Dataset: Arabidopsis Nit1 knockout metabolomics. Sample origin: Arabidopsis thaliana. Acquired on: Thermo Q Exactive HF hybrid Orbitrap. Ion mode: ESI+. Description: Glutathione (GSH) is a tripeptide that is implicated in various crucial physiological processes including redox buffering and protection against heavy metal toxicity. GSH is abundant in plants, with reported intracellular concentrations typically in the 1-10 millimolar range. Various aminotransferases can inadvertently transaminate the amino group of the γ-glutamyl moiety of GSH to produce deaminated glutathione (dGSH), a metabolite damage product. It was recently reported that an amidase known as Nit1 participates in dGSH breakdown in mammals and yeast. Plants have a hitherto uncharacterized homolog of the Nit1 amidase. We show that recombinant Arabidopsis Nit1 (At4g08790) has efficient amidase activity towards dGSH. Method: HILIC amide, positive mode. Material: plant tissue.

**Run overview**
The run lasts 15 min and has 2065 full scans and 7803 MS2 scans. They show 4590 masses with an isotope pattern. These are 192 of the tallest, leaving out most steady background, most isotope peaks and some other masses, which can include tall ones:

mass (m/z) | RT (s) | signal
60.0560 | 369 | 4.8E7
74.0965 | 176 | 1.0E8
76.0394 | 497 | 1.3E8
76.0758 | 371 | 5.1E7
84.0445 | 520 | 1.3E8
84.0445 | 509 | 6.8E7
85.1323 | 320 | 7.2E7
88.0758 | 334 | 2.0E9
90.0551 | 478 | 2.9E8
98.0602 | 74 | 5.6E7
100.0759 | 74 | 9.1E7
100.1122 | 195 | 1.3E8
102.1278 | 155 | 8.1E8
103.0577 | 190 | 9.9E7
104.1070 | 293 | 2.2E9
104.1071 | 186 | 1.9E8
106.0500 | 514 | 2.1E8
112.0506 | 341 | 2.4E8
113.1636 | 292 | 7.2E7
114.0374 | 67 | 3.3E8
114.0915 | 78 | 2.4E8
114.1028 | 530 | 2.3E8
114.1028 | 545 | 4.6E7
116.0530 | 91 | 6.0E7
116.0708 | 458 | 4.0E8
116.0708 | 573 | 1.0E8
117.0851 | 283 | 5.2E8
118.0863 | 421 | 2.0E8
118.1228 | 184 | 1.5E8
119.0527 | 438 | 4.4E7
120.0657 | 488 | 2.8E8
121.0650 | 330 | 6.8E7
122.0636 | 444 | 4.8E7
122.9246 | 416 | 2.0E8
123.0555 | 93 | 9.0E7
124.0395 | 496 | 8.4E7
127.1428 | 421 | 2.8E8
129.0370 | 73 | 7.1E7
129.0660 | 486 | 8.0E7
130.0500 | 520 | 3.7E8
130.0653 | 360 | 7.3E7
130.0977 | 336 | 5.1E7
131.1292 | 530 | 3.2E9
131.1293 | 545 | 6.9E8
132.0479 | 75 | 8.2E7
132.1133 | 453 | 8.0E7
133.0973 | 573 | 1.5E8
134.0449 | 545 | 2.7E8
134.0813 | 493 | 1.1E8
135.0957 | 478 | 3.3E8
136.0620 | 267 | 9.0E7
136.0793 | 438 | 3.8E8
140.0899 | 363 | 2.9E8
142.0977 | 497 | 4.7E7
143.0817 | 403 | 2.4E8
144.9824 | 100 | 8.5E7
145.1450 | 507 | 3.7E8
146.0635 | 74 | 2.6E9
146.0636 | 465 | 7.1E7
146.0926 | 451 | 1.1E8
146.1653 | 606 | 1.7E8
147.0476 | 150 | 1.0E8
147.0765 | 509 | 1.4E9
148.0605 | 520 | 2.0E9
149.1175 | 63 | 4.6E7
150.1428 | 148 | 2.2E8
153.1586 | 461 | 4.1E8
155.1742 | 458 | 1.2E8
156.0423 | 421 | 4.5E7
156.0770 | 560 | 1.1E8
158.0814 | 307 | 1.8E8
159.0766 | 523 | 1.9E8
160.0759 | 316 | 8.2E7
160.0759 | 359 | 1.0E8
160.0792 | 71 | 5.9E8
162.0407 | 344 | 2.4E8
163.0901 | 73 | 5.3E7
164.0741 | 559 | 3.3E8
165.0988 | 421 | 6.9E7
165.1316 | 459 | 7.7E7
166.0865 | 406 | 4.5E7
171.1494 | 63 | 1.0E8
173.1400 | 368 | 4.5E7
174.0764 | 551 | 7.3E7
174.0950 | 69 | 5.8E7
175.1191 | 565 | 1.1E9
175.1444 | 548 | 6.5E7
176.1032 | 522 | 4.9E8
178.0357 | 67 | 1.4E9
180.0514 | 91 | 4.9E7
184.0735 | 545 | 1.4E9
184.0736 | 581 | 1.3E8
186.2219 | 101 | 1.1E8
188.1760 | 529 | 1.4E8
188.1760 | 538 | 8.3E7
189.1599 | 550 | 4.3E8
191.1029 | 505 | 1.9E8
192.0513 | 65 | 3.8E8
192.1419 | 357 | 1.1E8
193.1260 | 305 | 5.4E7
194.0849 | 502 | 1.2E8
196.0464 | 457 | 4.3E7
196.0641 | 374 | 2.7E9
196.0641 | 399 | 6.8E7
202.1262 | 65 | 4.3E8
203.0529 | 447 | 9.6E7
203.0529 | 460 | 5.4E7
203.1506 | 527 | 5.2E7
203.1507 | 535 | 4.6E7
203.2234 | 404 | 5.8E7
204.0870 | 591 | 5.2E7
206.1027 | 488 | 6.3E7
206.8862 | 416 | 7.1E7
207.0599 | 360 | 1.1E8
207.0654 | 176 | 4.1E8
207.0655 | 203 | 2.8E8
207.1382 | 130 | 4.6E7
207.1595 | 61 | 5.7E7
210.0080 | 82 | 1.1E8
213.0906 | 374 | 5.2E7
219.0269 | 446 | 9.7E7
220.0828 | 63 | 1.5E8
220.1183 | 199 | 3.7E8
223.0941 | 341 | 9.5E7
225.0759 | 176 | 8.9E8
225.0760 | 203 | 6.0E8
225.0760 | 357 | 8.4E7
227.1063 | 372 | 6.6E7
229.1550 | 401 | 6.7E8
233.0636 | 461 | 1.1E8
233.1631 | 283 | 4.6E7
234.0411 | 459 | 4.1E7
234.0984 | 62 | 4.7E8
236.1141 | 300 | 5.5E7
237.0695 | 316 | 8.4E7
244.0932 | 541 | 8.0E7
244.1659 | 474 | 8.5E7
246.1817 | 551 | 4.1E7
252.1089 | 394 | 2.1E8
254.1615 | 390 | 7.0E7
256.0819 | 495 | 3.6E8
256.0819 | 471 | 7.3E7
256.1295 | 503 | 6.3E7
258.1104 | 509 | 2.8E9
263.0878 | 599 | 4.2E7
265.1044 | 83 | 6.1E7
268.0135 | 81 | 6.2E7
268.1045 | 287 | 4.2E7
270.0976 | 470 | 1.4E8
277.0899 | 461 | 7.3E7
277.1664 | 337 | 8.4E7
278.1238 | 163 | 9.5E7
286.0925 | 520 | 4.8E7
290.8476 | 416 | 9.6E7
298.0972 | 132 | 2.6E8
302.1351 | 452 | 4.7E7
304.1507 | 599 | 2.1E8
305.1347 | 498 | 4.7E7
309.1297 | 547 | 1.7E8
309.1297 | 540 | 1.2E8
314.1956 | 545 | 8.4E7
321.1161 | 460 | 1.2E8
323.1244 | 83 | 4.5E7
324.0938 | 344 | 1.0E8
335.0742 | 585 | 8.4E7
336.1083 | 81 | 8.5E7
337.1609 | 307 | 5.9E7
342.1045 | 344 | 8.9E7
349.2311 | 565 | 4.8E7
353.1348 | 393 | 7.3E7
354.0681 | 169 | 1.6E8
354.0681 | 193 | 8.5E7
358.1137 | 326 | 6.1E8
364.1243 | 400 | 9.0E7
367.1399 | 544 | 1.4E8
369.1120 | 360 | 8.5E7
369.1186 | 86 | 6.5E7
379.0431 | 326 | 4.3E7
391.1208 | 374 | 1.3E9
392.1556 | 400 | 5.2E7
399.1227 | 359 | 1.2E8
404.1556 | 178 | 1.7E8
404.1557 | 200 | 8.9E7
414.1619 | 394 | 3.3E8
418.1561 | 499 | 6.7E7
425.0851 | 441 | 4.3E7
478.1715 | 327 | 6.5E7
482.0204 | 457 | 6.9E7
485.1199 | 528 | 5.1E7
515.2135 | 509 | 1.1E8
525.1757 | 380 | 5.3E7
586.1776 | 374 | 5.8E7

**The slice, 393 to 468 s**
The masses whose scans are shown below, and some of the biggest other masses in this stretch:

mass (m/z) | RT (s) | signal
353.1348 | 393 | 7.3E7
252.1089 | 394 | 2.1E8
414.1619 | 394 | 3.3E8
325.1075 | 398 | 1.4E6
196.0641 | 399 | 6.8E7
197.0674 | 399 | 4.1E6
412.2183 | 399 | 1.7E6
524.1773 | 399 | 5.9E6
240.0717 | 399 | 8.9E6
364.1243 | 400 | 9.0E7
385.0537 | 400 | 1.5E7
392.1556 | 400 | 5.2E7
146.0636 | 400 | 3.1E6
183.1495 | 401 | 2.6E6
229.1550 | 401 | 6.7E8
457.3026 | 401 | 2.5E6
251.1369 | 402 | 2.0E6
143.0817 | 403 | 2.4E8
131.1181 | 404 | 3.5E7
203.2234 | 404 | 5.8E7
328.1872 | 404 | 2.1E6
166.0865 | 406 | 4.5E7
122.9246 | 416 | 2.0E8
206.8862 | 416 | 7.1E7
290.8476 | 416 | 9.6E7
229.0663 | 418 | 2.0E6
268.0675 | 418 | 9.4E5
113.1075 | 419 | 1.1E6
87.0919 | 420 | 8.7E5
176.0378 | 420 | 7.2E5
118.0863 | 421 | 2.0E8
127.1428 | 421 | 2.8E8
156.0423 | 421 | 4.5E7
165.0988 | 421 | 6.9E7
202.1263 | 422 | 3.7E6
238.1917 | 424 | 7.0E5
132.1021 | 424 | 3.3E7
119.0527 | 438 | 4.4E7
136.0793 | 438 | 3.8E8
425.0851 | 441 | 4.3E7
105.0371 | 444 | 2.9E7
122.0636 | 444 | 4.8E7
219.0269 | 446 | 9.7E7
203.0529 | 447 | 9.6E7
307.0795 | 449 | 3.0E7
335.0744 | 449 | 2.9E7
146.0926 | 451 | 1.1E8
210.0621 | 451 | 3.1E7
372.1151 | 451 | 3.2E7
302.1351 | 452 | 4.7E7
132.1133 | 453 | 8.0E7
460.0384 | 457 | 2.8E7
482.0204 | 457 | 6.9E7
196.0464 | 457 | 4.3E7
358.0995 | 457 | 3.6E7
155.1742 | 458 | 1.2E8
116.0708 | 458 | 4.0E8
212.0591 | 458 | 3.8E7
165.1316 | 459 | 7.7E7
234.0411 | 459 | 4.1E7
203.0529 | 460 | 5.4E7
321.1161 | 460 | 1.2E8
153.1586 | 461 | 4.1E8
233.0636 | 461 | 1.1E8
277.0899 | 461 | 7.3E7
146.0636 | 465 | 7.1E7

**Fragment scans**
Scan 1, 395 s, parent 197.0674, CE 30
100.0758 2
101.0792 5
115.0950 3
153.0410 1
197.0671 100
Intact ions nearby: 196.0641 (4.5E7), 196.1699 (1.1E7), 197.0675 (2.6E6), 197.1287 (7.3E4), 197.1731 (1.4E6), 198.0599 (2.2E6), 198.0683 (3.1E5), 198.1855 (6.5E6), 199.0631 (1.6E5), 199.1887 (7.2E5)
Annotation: Ion formula C6H14NO4S+; adduct and structure open. The selected precursor is its M+1 isotope peak.

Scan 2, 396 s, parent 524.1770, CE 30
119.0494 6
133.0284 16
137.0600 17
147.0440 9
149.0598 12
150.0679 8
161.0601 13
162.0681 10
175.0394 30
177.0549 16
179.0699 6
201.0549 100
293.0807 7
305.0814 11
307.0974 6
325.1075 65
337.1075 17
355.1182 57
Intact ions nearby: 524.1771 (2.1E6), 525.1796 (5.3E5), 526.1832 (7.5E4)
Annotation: [M+NH4]+ of C24H26O12; best candidate, uncertain: Feruloylmalate(4-O-8)Coniferyl alcohol-2, COc1cc(C(O)C(CO)Oc2ccc(C=CC(=O)OC(CC(=O)O)C(=O)O)cc2OC)ccc1O.
Peak formulas, by exact mass: 119.0494 C8H7O+; 133.0284 C8H5O2+; 137.0600 C8H9O2+; 147.0440 C9H7O2+; 149.0598 C9H9O2+; 161.0601 C10H9O2+; 175.0394 C10H7O3+; 177.0549 C10H9O3+; 179.0699 C10H11O3+; 201.0549 C12H9O3+; 325.1075 C19H17O5+ loss of C5H13NO7; 355.1182 C20H19O6+ loss of C4H11NO6
Candidates for C24H26O12 [M+NH4]+, with the chance of each: 61% Feruloylmalate(4-O-8)Coniferyl alcohol-2, COc1cc(C(O)C(CO)Oc2ccc(C=CC(=O)OC(CC(=O)O)C(=O)O)cc2OC)ccc1O; 39% other

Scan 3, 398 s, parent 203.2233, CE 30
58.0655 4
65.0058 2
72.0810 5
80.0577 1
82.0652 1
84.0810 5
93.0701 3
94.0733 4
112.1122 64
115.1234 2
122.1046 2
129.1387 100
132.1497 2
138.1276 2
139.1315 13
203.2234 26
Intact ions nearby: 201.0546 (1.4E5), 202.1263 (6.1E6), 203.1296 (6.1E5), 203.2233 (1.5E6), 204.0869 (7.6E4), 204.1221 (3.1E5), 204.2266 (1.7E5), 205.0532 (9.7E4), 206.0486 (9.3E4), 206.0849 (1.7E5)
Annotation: Likely formula C10H26N4 ([M+H]+, ion C10H27N4+). Likely class: Organonitrogen compounds.
Peak formulas, by exact mass: 58.0655 C3H8N+ loss of C7H19N3; 72.0810 C4H10N+ loss of C6H17N3; 84.0810 C5H10N+; 129.1387 C7H17N2+ loss of C3H10N2; 203.2234 C10H27N4+ precursor

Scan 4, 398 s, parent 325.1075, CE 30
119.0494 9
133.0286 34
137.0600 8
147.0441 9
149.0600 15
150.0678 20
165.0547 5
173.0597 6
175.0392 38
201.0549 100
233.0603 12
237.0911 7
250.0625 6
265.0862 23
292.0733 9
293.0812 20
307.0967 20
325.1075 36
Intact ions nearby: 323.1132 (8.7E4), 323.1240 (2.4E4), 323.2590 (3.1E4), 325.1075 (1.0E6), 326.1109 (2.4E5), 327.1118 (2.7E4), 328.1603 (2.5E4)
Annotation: Elutes with scan 2, which has this ion among its fragments, so it may be a piece formed before the scan. From this scan alone: Ion formula C19H17O5+; adduct and structure open.
Peak formulas, by exact mass: 119.0494 C8H7O+; 133.0286 C8H5O2+ loss of C11H12O3; 137.0600 C8H9O2+ loss of C11H8O3; 147.0441 C9H7O2+ loss of C10H10O3; 149.0600 C9H9O2+ loss of C10H8O3; 150.0678 C9H10O2+•; 165.0547 C9H9O3+ loss of C10H8O2; 173.0597 C11H9O2+ loss of C8H8O3; 175.0392 C10H7O3+ loss of C9H10O2; 201.0549 C12H9O3+ loss of C7H8O2; 233.0603 C16H9O2+ loss of C3H8O3; 237.0911 C16H13O2+ loss of C3H4O3; 265.0862 C17H13O3+ loss of C2H4O2; 293.0812 C18H13O4+ loss of CH4O; 307.0967 C19H15O4+ loss of H2O; 325.1075 C19H17O5+ precursor

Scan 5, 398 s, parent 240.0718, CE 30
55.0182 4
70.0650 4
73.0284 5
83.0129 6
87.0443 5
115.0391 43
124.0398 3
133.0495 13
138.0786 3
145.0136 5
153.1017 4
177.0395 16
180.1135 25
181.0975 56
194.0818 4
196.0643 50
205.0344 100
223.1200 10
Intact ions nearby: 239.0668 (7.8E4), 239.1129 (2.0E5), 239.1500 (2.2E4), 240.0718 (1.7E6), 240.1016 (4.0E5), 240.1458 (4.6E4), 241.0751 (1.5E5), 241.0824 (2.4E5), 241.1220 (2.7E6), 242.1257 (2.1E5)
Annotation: Likely formula C7H10O8 ([M+NH4]+, ion C7H14NO8+).
Peak formulas, by exact mass: 55.0182 C3H3O+ loss of C4H11NO7; 73.0284 C3H5O2+ loss of C4H9NO6; 83.0129 C4H3O2+; 87.0443 C4H7O2+ loss of C3H7NO6; 115.0391 C5H7O3+ loss of C2H7NO5; 133.0495 C5H9O4+ loss of C2H5NO4; 145.0136 C5H5O5+; 177.0395 C6H9O6+ loss of CH5NO2; 205.0344 C7H9O7+ loss of H2O + NH3

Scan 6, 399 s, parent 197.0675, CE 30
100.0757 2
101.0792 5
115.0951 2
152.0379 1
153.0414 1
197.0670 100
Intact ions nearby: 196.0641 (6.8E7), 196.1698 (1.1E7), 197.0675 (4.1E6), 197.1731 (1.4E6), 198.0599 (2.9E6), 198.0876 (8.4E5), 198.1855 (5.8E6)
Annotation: Ion formula C6H14NO4S+; adduct and structure open. The selected precursor is its M+1 isotope peak.

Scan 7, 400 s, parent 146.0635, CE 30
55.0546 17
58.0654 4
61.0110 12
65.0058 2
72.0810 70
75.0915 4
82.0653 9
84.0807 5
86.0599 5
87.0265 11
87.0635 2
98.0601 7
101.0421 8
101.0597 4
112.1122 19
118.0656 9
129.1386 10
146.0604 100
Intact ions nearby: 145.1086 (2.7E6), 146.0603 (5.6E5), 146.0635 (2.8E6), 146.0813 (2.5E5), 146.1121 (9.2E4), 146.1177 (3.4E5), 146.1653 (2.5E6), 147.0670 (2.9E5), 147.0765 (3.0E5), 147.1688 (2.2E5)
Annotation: Candidate ion formulas, none certain: C6H12NOS+, score 0.83. If C6H12NOS+: assigned product ions: 101.0421 C5H9S+, 98.0601 C5H8NO+, 87.0265 C4H7S+, 86.0599 C4H8NO+, 84.0807 C5H10N+, 82.0653 C5H8N+, 72.0810 C4H10N+, 61.0110 C2H5S+, 58.0654 C3H8N+, 55.0546 C4H7+. The spectrum may be mixed.

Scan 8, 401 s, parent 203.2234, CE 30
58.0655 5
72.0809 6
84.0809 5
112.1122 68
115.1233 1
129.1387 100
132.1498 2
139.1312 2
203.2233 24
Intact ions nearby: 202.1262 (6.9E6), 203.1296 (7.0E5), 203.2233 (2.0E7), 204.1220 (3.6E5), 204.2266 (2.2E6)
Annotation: Likely formula C10H26N4 ([M+H]+, ion C10H27N4+). Likely class: Organonitrogen compounds.
Peak formulas, by exact mass: 58.0655 C3H8N+ loss of C7H19N3; 72.0809 C4H10N+ loss of C6H17N3; 84.0809 C5H10N+; 129.1387 C7H17N2+ loss of C3H10N2; 203.2233 C10H27N4+ precursor

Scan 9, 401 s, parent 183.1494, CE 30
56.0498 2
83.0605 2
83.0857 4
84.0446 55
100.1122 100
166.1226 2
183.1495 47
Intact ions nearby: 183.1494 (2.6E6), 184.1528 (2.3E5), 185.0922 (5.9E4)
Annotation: Ion formula C10H19N2O+; adduct and structure open. May be an in-source fragment.
Peak formulas, by exact mass: 84.0446 C4H6NO+ loss of C6H13N; 100.1122 C6H14N+ loss of C4H5NO; 183.1495 C10H19N2O+ precursor

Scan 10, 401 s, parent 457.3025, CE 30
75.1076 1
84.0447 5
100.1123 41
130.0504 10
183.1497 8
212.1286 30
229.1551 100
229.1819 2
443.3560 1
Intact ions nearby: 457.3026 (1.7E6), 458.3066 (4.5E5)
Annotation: Ion formula C22H41N4O6+; adduct and structure open. Likely class: Carboxylic acids and derivatives.
Peak formulas, by exact mass: 84.0447 C4H6NO+; 100.1123 C6H14N+; 130.0504 C5H8NO3+; 183.1497 C10H19N2O+; 212.1286 C11H18NO3+; 229.1551 C11H21N2O3+

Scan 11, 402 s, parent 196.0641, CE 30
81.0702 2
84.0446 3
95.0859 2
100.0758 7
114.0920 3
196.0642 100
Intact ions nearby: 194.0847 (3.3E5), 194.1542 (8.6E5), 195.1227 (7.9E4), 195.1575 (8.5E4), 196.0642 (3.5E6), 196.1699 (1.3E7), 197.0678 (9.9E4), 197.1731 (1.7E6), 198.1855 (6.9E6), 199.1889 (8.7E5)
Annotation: Likely MES, O=S(=O)(O)CCN1CCOCC1 or a close isomer (C6H13NO4S, [M+H]+). The spectrum may be mixed.
Peak formulas, by exact mass: 81.0702 C6H9+; 84.0446 C4H6NO+; 100.0758 C5H10NO+ loss of CH4O3S; 114.0920 C6H12NO+ loss of H2O3S; 196.0642 C6H14NO4S+ precursor
Candidates for C6H13NO4S [M+H]+, with the chance of each: 47% MES, O=S(=O)(O)CCN1CCOCC1; 53% other

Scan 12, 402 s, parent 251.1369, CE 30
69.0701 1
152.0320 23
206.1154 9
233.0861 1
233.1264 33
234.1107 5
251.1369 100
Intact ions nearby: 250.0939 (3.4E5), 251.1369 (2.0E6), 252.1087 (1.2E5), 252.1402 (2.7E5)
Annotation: Likely formula C11H20N2O3 ([M+Na]+, ion C11H20N2NaO3+).
Peak formulas, by exact mass: 152.0320 C5H7NNaO3+ loss of C6H13N; 206.1154 C10H17NNaO2+ loss of CH3NO; 233.1264 C11H18N2NaO2+ loss of H2O; 234.1107 C11H17NNaO3+ loss of NH3; 251.1369 C11H20N2NaO3+ precursor
Candidates for C11H20N2O3 [M+Na]+, with the chance of each: 21% 2-amino-5-(cyclohexylamino)-5-oxopentanoic acid, NC(CCC(=O)NC1CCCCC1)C(=O)O; 79% other

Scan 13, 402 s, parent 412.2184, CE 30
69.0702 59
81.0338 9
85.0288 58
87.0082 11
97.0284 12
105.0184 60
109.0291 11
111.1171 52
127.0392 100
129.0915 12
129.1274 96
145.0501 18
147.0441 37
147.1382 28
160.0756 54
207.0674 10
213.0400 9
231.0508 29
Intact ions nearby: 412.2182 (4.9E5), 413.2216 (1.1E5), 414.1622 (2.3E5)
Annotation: Ion formula C17H34NO10+; adduct and structure open.
Peak formulas, by exact mass: 69.0702 C5H9+; 81.0338 C5H5O+; 85.0288 C4H5O2+; 87.0082 C3H3O3+; 97.0284 C5H5O2+; 105.0184 C3H5O4+; 109.0291 C6H5O2+; 111.1171 C8H15+; 127.0392 C6H7O3+; 129.0915 C7H13O2+; 129.1274 C8H17O+; 145.0501 C6H9O4+; 147.0441 C9H7O2+; 147.1382 C8H19O2+; 160.0756 C10H10NO+; 207.0674 C14H9NO+•; 213.0400 C9H9O6+

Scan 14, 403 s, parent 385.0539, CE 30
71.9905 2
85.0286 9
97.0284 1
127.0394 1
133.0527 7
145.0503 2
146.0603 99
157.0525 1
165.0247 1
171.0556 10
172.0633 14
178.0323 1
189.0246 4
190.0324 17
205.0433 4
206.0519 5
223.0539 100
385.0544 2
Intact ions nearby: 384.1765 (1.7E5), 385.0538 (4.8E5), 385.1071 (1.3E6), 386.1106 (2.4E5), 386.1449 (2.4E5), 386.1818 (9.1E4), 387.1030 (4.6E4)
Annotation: Ion formula C14H18KO10+; adduct and structure open. This ion alone may not settle the call. The spectrum may be mixed.

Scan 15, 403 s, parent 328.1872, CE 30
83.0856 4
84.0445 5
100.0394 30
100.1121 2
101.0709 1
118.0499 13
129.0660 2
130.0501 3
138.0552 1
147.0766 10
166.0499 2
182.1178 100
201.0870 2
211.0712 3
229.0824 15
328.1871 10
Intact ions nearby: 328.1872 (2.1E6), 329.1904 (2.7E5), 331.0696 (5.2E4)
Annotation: Likely formula C15H25N3O5 ([M+H]+, ion C15H26N3O5+). Likely class: Carboxylic acids and derivatives.
Peak formulas, by exact mass: 83.0856 C6H11+; 84.0445 C4H6NO+; 100.0394 C4H6NO2+; 118.0499 C4H8NO3+; 147.0766 C5H11N2O3+ loss of C10H15NO2; 182.1178 C10H16NO2+ loss of C5H10N2O3; 229.0824 C9H13N2O5+ loss of C6H13N; 328.1871 C15H26N3O5+ precursor
Candidates for C15H25N3O5 [M+H]+, with the chance of each: 22% NC(=O)CCC(NC(=O)CCC(=O)NC1CCCCC1)C(=O)O (in silico); 78% other

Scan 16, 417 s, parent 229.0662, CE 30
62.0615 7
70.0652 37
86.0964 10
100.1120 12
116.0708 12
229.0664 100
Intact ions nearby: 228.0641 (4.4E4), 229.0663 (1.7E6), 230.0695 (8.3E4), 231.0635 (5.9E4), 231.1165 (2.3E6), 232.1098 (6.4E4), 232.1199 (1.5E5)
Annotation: Fragments with one fitting formula: 116.0708 C5H10NO2+.

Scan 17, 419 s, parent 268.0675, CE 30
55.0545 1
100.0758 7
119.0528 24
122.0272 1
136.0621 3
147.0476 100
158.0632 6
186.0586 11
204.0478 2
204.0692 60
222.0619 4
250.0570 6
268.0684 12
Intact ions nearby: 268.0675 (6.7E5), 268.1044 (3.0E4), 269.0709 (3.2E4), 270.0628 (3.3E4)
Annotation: Likely formula C9H17NO4S2 ([M+H]+, ion C9H18NO4S2+). Likely class: Carboxylic acids and derivatives.
Peak formulas, by exact mass: 100.0758 C5H10NO+ loss of C4H8O3S2; 119.0528 C5H11OS+ loss of C4H7NO3S; 147.0476 C6H11O2S+ loss of C3H7NO2S; 158.0632 C7H12NOS+ loss of C2H6O3S; 186.0586 C8H12NO2S+; 204.0692 C8H14NO3S+ loss of CH4OS; 222.0619 C8H16NO2S2+ loss of CH2O2; 250.0570 C9H16NO3S2+ loss of H2O; 268.0684 C9H18NO4S2+ precursor

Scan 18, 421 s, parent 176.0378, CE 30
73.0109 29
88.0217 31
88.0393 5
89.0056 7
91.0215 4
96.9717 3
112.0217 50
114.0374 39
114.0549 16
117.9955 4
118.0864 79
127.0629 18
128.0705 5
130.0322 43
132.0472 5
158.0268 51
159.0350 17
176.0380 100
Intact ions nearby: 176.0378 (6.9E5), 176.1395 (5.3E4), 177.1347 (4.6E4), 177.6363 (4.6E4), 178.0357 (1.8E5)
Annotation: Ion formula probably C6H10NO3S+. This spectrum alone may not be enough to confirm it.
Peak formulas, by exact mass: 73.0109 C3H5S+ loss of C3H5NO3; 88.0217 C3H6NS+ loss of C3H4O3; 88.0393 C3H6NO2+ loss of C3H4OS; 89.0056 C3H5OS+ loss of C3H5NO2; 91.0215 C3H7OS+ loss of C3H3NO2; 112.0217 C5H6NS+ loss of CH2O2 + H2O; 114.0374 C5H8NS+ loss of CH2O3; 114.0549 C5H8NO2+ loss of CH2OS; 117.9955 C3H4NO2S+ loss of C3H6O; 128.0705 C6H10NO2+ loss of OS; 130.0322 C5H8NOS+ loss of CH2O2; 132.0472 C5H10NOS+ loss of CO2; 158.0268 C6H8NO2S+ loss of H2O; 176.0380 C6H10NO3S+ precursor
Candidates for C6H9NO3S [M+H]+, with the chance of each: 21% 2-acetyl-1,3-thiazolidine-4-carboxylic acid, CC(=O)C1NC(C(=O)O)CS1; 79% other

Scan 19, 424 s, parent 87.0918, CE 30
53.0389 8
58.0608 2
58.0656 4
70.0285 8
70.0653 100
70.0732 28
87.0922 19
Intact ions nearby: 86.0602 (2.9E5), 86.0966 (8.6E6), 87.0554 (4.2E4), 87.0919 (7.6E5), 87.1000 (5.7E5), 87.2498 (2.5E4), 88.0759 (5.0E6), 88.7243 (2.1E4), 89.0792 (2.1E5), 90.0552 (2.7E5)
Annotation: Ion formula C4H11N2+; adduct and structure open. This ion alone may not settle the call.
Peak formulas, by exact mass: 58.0656 C3H8N+ loss of CH3N; 70.0653 C4H8N+ loss of NH3; 87.0922 C4H11N2+ precursor

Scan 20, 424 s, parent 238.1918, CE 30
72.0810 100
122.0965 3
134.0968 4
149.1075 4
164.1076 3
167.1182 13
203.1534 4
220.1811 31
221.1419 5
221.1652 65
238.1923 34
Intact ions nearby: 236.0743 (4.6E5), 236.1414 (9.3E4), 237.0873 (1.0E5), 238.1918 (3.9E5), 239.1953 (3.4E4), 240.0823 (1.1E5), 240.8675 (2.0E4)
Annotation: Likely formula C13H23N3O ([M+H]+, ion C13H24N3O+).
Peak formulas, by exact mass: 72.0810 C4H10N+ loss of C9H14N2O; 134.0968 C9H12N+ loss of C4H12N2O; 167.1182 C9H15N2O+ loss of C4H9N; 220.1811 C13H22N3+ loss of H2O; 221.1652 C13H21N2O+ loss of NH3; 238.1923 C13H24N3O+ precursor

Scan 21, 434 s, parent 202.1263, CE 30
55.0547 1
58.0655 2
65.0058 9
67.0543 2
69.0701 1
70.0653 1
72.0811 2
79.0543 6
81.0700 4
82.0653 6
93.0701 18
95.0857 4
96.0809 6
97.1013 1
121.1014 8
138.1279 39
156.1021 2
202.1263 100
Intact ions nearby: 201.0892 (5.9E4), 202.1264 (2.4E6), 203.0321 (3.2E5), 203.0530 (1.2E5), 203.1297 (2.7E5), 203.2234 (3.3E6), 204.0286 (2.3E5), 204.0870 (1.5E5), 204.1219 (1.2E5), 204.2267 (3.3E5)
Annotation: Level 3: C10H19NOS | [M+H]+ | 9-methanesulfinylnonanenitrile or isomer | CS(=O)CCCCCCCCC#N.
Peak formulas, by exact mass: 79.0543 C6H7+; 81.0700 C6H9+ loss of C4H11NOS; 82.0653 C5H8N+ loss of C5H12OS; 93.0701 C7H9+; 95.0857 C7H11+ loss of C3H9NOS; 96.0809 C6H10N+ loss of C4H10OS; 121.1014 C9H13+; 138.1279 C9H16N+ loss of CH4OS; 202.1263 C10H20NOS+ precursor

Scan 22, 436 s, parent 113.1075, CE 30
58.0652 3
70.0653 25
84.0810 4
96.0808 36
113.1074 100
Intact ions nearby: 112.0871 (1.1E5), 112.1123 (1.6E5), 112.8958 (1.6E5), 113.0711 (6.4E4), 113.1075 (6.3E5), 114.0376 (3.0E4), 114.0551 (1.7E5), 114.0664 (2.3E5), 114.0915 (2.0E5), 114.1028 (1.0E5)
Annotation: Likely formula C6H12N2 ([M+H]+, ion C6H13N2+).
Peak formulas, by exact mass: 58.0652 C3H8N+ loss of C3H5N; 70.0653 C4H8N+ loss of C2H5N; 84.0810 C5H10N+ loss of CH3N; 96.0808 C6H10N+ loss of NH3; 113.1074 C6H13N2+ precursor

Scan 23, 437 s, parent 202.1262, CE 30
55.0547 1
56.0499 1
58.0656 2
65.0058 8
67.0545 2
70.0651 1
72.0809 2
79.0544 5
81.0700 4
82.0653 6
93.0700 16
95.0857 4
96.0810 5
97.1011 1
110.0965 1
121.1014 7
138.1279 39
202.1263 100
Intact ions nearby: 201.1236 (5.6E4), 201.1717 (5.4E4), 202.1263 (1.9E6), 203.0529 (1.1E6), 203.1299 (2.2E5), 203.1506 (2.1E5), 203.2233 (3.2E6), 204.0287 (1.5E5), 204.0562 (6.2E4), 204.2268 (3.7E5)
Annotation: 9-methanesulfinylnonanenitrile, C10H19NOS, [M+H]+, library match (level 2). SMILES C(CCCCC#N)CCCS(C)=O.
Peak formulas, by exact mass: 79.0544 C6H7+; 81.0700 C6H9+ loss of C4H11NOS; 82.0653 C5H8N+ from *CCCCC#N; 93.0700 C7H9+; 95.0857 C7H11+ loss of C3H9NOS; 96.0810 C6H10N+ from *CCCCCC#N; 121.1014 C9H13+; 138.1279 C9H16N+ from *CCCCCCCCC#N; 202.1263 C10H20NOS+ precursor

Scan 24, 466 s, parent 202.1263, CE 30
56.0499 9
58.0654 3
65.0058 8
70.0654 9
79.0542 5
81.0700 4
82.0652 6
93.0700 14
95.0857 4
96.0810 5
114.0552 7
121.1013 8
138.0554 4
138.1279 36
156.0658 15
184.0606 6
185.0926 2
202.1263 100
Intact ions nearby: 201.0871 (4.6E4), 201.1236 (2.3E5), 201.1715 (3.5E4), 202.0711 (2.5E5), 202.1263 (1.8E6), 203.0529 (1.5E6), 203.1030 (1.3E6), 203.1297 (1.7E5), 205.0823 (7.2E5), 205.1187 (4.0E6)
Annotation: [M+H]+ of C10H19NOS; best candidate, uncertain: 9-methanesulfinylnonanenitrile, C[S+]([O-])CCCCCCCCC#N. Likely class: Sulfoxides.
Peak formulas, by exact mass: 56.0499 C3H6N+ loss of C7H14OS; 58.0654 C3H8N+ loss of C7H12OS; 65.0058 CH5OS+ loss of C9H15N; 70.0654 C4H8N+ loss of C6H12OS; 79.0542 C6H7+; 81.0700 C6H9+ loss of C4H11NOS; 82.0652 C5H8N+ loss of C5H12OS; 93.0700 C7H9+; 95.0857 C7H11+ loss of C3H9NOS; 96.0810 C6H10N+ loss of C4H10OS; 121.1013 C9H13+; 138.1279 C9H16N+ loss of CH4OS; 202.1263 C10H20NOS+ precursor
Candidates for C10H19NOS [M+H]+, with the chance of each: 61% 9-methanesulfinylnonanenitrile, C[S+]([O-])CCCCCCCCC#N; 39% other

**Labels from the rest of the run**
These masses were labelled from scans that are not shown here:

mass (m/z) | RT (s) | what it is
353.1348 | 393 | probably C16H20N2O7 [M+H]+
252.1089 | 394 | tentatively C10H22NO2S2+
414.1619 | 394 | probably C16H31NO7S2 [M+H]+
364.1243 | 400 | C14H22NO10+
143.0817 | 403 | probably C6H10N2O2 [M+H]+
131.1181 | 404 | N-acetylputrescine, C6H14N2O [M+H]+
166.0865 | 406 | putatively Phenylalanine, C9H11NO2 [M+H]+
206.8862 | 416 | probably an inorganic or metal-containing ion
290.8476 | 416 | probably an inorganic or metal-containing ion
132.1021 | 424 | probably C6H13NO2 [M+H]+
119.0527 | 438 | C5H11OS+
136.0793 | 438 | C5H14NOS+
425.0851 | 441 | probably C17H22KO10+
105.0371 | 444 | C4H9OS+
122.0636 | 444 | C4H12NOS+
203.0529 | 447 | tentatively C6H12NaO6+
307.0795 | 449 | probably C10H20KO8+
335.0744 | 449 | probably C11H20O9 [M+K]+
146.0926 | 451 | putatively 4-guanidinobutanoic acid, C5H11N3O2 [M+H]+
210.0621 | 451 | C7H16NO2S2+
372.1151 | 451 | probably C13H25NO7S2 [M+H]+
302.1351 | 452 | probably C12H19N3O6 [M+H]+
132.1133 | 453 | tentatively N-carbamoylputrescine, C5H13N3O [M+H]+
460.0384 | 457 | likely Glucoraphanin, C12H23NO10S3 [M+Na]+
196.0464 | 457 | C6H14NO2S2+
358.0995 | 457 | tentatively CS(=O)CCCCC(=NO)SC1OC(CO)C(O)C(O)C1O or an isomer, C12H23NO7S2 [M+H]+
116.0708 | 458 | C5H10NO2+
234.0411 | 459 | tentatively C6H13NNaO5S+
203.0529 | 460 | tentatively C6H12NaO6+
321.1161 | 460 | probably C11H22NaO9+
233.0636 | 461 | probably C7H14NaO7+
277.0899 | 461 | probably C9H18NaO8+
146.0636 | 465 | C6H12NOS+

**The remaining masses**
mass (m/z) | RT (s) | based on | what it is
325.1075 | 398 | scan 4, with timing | C19H17O5+, probably an in-source fragment of the molecule that gives 524.1773 (tentatively Feruloylmalate(4-O-8)Coniferyl alcohol-2)
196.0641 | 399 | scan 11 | likely MES or an isomer, C6H13NO4S [M+H]+ (the spectrum may be mixed), usually a lab contaminant
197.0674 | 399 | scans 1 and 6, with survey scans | probably an isotope peak of 196.0641
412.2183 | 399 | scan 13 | C17H34NO10+
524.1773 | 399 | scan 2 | tentatively Feruloylmalate(4-O-8)Coniferyl alcohol-2, C24H26O12 [M+NH4]+
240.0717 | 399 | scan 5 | probably C7H10O8 [M+NH4]+
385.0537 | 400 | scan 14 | probably C14H18KO10+ (the spectrum may be mixed)
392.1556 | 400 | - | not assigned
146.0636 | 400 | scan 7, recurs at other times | not assigned (perhaps background, or a peak's tail)
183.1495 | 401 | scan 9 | C10H19N2O+
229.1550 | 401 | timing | probably [M+H]+ of the molecule that gives 251.1369 (C11H20N2O3)
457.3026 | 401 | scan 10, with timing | probably [2M+H]+ of the molecule that gives 251.1369 (C11H20N2O3)
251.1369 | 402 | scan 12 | probably C11H20N2O3 [M+Na]+
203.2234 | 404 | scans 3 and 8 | probably C10H26N4 [M+H]+
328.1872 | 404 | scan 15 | probably C15H25N3O5 [M+H]+
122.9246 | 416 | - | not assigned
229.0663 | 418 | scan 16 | not assigned
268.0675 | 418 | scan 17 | probably C9H17NO4S2 [M+H]+
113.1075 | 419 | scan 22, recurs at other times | probably C6H12N2 [M+H]+ (perhaps background, or a peak's tail)
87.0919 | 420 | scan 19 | probably C4H11N2+
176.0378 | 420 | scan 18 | tentatively C6H10NO3S+
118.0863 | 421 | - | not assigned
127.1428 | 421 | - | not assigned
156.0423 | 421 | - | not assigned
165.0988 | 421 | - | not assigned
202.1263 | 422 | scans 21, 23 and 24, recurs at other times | putatively 9-methanesulfinylnonanenitrile, C10H19NOS [M+H]+ (perhaps background, or a peak's tail)
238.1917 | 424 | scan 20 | probably C13H23N3O [M+H]+
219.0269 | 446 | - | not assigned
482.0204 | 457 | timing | probably [M+2Na-H]+ of the molecule that gives 460.0384 (likely Glucoraphanin)
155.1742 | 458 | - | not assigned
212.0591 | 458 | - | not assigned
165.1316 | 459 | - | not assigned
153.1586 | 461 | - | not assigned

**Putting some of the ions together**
- At 399 s, 2 masses probably come from one molecule, tentatively Feruloylmalate(4-O-8)Coniferyl alcohol-2 (C24H26O12): 524.1773 [M+NH4]+ and 325.1075 fragment.
- At 402 s, 3 masses probably come from one molecule, C11H20N2O3: 251.1369 [M+Na]+, 229.1550 [M+H]+ and 457.3026 [2M+H]+.
- At 457 s, 2 masses probably come from one molecule, likely Glucoraphanin (C12H23NO10S3): 460.0384 [M+Na]+ and 482.0204 [M+2Na-H]+.